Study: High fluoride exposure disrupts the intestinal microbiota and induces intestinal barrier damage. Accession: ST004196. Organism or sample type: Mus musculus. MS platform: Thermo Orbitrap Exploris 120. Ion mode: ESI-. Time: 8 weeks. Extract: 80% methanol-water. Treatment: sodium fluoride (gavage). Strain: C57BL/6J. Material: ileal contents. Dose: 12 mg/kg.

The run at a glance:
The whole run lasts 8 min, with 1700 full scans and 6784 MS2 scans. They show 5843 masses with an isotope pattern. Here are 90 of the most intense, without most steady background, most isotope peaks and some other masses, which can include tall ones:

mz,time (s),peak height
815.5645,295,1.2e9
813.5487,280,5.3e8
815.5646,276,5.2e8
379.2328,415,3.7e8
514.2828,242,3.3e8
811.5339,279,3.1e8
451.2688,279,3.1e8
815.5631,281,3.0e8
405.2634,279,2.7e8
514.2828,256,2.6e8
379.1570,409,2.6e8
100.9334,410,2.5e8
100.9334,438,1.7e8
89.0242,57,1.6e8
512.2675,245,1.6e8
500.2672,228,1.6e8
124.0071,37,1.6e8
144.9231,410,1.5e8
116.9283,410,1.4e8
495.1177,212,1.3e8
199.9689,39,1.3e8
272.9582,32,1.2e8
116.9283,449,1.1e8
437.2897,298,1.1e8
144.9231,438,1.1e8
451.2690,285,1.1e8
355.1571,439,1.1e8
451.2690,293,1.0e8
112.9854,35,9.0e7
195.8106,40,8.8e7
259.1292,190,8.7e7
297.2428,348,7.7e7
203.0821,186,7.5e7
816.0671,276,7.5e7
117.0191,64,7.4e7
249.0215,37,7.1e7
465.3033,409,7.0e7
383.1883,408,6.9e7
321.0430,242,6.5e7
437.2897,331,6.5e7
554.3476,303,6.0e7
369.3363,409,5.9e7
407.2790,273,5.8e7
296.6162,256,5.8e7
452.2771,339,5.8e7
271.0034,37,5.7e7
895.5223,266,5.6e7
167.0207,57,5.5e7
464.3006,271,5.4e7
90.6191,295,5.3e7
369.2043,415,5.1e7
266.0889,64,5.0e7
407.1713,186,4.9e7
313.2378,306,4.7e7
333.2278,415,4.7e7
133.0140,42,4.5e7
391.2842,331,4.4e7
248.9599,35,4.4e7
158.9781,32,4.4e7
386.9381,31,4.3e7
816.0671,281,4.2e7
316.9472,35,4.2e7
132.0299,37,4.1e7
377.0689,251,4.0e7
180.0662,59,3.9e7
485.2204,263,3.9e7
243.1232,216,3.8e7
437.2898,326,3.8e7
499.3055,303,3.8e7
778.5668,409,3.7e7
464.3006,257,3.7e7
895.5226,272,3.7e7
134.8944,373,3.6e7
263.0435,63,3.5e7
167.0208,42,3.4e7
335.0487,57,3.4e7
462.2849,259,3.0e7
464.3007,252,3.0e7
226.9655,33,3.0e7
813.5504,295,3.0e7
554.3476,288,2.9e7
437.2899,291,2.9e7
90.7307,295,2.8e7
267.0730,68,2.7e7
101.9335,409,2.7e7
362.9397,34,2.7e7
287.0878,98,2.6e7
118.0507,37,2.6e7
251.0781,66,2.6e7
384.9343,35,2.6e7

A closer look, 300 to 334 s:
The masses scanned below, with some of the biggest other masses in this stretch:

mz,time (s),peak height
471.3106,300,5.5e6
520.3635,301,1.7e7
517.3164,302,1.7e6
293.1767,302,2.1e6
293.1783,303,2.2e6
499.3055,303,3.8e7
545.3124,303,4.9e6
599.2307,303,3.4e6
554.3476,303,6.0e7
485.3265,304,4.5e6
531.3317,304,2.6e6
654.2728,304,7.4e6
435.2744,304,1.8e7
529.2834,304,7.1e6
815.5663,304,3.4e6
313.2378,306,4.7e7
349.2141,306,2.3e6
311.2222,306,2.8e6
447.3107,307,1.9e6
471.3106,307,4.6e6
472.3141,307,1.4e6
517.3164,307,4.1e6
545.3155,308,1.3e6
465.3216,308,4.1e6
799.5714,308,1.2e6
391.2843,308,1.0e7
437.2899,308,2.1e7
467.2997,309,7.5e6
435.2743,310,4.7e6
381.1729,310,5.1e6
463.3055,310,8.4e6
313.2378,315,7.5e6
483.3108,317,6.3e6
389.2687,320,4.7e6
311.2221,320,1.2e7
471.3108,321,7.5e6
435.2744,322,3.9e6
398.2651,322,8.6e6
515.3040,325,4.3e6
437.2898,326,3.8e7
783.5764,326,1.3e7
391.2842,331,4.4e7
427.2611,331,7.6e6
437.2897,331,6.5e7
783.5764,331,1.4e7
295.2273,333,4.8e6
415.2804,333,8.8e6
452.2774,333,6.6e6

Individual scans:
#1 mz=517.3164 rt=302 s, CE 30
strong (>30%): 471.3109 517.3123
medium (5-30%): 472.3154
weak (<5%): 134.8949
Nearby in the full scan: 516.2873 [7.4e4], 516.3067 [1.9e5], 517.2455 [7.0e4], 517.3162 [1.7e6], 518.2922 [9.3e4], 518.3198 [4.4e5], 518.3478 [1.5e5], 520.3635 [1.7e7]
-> Ranked ion formulas (unconfirmed): C30H45O7-, score 0.84. Neutral losses: CH2O2 to 471.3109.

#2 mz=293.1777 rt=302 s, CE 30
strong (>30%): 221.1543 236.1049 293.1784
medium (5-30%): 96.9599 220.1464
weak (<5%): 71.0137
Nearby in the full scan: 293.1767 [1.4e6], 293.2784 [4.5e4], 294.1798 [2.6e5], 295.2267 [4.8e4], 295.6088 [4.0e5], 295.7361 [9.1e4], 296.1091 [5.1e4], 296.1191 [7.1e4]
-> Likely Myristyl sulfate, CCCCCCCCCCCCCCOS(=O)(=O)O or a close isomer (C14H30O4S, [M-H]-).

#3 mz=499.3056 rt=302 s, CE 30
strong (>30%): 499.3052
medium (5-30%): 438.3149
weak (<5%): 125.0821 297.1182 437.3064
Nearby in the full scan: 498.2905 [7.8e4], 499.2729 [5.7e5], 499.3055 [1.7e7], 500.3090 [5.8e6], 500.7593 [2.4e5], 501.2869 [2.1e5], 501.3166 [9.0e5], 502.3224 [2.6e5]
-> Composition C30H43O6-; not identified further.

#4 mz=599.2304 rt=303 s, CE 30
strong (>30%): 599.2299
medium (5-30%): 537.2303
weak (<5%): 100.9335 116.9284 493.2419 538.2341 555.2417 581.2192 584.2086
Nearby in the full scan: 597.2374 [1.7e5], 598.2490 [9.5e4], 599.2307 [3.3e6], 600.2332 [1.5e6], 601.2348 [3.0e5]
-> Ranked ion formulas (unconfirmed): C34H36N2O6P-, score 0.21.

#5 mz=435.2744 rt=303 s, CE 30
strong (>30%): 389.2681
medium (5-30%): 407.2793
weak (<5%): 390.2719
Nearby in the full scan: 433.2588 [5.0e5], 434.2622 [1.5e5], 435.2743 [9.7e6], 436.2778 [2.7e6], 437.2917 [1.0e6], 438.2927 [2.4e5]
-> Composition C25H39O6-; not identified further. (p = 1.00). Likely class: Steroids and steroid derivatives.
Peak formulas, by exact mass:
407.2793 C24H39O5- (loss of CO)
389.2681 C24H37O4- (loss of CH2O2)

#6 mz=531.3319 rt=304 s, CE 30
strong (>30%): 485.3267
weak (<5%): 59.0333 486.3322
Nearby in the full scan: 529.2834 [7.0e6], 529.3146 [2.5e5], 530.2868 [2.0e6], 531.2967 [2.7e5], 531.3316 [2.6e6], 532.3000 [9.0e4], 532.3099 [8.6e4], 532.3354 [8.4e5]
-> Composition C31H47O7-; not identified further. (p = 0.99). Likely class: Prenol lipids.
Peak formulas, by exact mass:
485.3267 C30H45O5- (loss of CH2O2)

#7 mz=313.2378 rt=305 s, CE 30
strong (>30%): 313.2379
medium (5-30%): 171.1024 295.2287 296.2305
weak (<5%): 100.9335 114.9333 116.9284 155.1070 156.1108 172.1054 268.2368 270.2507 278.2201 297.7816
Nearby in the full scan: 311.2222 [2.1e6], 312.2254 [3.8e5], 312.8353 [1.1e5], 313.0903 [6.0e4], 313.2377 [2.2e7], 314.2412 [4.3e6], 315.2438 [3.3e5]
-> C18H33O4-; most likely C18H34O4 as [M-H]-. No structure assigned.

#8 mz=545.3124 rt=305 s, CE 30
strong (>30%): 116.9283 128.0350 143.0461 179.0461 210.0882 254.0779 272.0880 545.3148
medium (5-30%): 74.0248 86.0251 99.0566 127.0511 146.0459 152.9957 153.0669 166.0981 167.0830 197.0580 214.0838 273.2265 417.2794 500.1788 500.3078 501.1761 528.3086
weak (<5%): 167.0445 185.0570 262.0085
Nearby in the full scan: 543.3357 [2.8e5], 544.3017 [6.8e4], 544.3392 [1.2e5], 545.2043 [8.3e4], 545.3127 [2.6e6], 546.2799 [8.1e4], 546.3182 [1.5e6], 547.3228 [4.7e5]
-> Unassigned.

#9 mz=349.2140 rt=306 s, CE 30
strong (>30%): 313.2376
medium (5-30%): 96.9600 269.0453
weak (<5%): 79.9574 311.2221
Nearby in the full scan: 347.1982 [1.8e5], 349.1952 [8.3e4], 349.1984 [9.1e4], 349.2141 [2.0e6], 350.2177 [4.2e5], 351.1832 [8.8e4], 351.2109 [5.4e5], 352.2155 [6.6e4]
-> Appears at about the same time as scan 7, and together they fit one molecule, C18H34O4, as [M-H]- there and [M+Cl]- here. The ion is then C18H34ClO4-.
Peak formulas, by exact mass:
313.2376 C18H33O4- (loss of HCl)
Structure candidates for C18H34O4 [M+Cl]-, most likely first:
9-hydroxy-9-(5-pentyloxolan-2-yl)nonanoic acid, CCCCCC1CCC(C(O)CCCCCCCC(=O)O)O1 (10%)
something else (90%)

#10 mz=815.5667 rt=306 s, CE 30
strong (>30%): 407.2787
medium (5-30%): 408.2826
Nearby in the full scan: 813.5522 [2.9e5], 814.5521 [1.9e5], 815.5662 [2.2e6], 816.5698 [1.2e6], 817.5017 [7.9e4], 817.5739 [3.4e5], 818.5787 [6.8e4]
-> Composition C48H79O10-; not identified further. This scan alone may not settle the call. (p = 0.96).
Peak formulas, by exact mass:
407.2787 C24H39O5-

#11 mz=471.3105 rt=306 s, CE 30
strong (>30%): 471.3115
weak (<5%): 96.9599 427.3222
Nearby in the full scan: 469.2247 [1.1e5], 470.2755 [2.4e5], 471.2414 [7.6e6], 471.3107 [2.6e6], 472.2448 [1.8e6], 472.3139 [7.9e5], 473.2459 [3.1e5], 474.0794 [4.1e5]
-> Ion formula probably C29H43O5-. This scan alone may not settle the call. (p = 0.81) The spectrum may be mixed.
Peak formulas, by exact mass:
471.3115 C29H43O5- (precursor)
427.3222 C28H43O3- (loss of CO2)
Structure candidates for C29H44O5 [M-H]-, most likely first:
Camphoratin B, C=C(CCC(C)C1CCC2C3=C(C(=O)CC21C)C1(C)CCC(O)C(C)C1CC3O)C(C)C(=O)O (33%)
CC(=O)C1CCC2(C(=O)O)CCC3(C)C(CCC4C5(C)CCC(=O)C(C)(C)C5C(O)CC43C)C12 (3%)
something else (64%)

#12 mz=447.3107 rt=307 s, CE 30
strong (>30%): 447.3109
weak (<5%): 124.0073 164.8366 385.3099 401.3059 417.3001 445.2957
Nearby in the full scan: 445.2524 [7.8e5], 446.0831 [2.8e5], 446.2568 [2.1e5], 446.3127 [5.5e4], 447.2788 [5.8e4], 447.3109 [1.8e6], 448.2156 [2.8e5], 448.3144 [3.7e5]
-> Composition C27H43O5-; not identified further. (p = 0.98). Likely class: Steroids and steroid derivatives.
Peak formulas, by exact mass:
447.3109 C27H43O5- (precursor)
417.3001 C26H41O4- (loss of CH2O)
401.3059 C26H41O3- (loss of CH2O2)
385.3099 C26H41O2- (loss of CH2O3)

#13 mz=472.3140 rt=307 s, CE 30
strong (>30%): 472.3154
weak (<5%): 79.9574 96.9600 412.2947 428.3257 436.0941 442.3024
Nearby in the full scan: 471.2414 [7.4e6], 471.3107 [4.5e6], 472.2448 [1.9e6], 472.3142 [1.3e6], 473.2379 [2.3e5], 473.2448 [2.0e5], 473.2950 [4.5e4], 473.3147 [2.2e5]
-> Ion formula probably C29H43O5-. The selected precursor is its M+1 isotope peak. The spectrum may be mixed.

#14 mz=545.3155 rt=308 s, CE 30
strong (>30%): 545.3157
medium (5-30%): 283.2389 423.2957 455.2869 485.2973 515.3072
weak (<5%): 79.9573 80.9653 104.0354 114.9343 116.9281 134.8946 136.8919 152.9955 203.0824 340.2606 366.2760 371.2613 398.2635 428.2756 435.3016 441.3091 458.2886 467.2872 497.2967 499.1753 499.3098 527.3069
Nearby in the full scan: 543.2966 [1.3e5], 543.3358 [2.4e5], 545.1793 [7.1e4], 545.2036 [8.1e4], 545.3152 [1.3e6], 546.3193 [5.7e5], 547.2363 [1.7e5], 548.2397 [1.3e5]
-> Neutral losses: CH2O2 to 499.3098.

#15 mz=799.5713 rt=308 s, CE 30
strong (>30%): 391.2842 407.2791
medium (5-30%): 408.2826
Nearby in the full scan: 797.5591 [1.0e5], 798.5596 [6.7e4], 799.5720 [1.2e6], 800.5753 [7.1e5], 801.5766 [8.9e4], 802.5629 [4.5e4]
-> Ion formula probably C48H79O9-. (p = 0.58).
Peak formulas, by exact mass:
407.2791 C24H39O5-
391.2842 C24H39O4-

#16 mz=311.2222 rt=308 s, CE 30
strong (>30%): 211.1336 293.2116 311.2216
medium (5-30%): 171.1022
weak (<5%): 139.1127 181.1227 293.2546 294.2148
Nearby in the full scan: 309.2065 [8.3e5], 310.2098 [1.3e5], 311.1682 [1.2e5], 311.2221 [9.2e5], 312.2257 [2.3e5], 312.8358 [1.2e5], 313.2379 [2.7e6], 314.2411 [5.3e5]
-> C18H31O4-; most likely C18H32O4 as [M-H]-. No structure assigned. (p = 0.98). Likely class: Fatty Acyls.
Peak formulas, by exact mass:
311.2216 C18H31O4- (precursor)
293.2116 C18H29O3- (loss of H2O)
211.1336 C12H19O3- (loss of C6H12O)
171.1022 C9H15O3- (loss of C9H16O)
139.1127 C9H15O- (loss of C9H16O3)

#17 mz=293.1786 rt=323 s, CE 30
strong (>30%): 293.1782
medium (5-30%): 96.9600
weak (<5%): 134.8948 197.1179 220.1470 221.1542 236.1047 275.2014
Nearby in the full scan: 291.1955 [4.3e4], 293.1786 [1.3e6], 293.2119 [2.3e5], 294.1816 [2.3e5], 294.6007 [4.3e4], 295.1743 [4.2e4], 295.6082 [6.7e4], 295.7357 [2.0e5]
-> Likely Myristyl sulfate, CCCCCCCCCCCCCCOS(=O)(=O)O or a close isomer (C14H30O4S, [M-H]-). (p = 0.78). Likely class: Organic sulfuric acids and derivatives.
Peak formulas, by exact mass:
293.1782 C14H29O4S- (precursor)
221.1542 C14H21O2-
197.1179 C11H17O3-
96.9600 HO4S- (loss of C14H28)

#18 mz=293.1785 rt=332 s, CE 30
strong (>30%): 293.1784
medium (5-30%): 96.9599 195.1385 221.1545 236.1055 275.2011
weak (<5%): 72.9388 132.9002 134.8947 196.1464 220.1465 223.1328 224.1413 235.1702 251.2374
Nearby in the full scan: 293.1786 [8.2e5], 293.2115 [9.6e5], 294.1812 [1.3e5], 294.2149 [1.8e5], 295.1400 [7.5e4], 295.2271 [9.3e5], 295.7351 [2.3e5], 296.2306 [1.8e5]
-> Composition C14H29O4S-; not identified further. This scan alone may not settle the call. The spectrum may be mixed.

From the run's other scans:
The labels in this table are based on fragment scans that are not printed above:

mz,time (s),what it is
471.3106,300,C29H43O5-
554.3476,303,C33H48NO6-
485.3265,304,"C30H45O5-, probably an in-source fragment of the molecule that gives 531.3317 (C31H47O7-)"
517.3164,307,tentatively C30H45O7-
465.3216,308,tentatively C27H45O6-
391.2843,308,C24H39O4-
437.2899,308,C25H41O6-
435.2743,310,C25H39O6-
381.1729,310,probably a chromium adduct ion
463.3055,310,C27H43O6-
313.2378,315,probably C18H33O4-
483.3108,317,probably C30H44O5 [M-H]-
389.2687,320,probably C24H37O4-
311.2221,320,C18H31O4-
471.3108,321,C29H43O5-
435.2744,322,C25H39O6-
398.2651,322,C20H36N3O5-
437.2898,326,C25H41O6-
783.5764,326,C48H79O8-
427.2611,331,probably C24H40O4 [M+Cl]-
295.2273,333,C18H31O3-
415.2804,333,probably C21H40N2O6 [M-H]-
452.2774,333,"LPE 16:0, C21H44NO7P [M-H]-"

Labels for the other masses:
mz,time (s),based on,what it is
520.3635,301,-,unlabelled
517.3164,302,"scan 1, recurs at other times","unlabelled (perhaps background, or a peak's tail)"
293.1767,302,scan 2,"likely Myristyl sulfate or an isomer, C14H30O4S [M-H]-, usually a lab contaminant"
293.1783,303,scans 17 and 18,"likely Myristyl sulfate or an isomer, C14H30O4S [M-H]-, usually a lab contaminant"
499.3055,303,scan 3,probably C30H43O6-
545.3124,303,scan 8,unlabelled
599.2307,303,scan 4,unlabelled
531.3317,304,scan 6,C31H47O7-
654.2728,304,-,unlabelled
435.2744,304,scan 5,C25H39O6-
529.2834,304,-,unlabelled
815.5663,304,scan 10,probably C48H79O10-
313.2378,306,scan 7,probably C18H34O4 [M-H]-
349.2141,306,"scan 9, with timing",probably [M+Cl]- of the molecule that gives 313.2378 (C18H34O4)
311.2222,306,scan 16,probably C18H32O4 [M-H]-
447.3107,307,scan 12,C27H43O5-
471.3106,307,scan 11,tentatively C29H43O5- (the spectrum may be mixed)
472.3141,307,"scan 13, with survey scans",probably an isotope peak of 471.3106
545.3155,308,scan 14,unlabelled
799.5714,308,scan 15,tentatively C48H79O9-
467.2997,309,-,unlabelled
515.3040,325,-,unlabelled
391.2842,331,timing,probably [M-H]- of the molecule that gives 427.2611 (C24H40O4)
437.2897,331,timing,probably [M+HCOO]- of the molecule that gives 427.2611 (C24H40O4)
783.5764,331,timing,probably [2M-H]- of the molecule that gives 427.2611 (C24H40O4)

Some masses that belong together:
- At 306 s, 2 masses probably come from one molecule, C18H34O4: 313.2378 [M-H]- and 349.2141 [M+Cl]-.
- At 331 s, 4 masses probably come from one molecule, C24H40O4: 427.2611 [M+Cl]-, 391.2842 [M-H]-, 437.2897 [M+HCOO]- and 783.5764 [2M-H]-.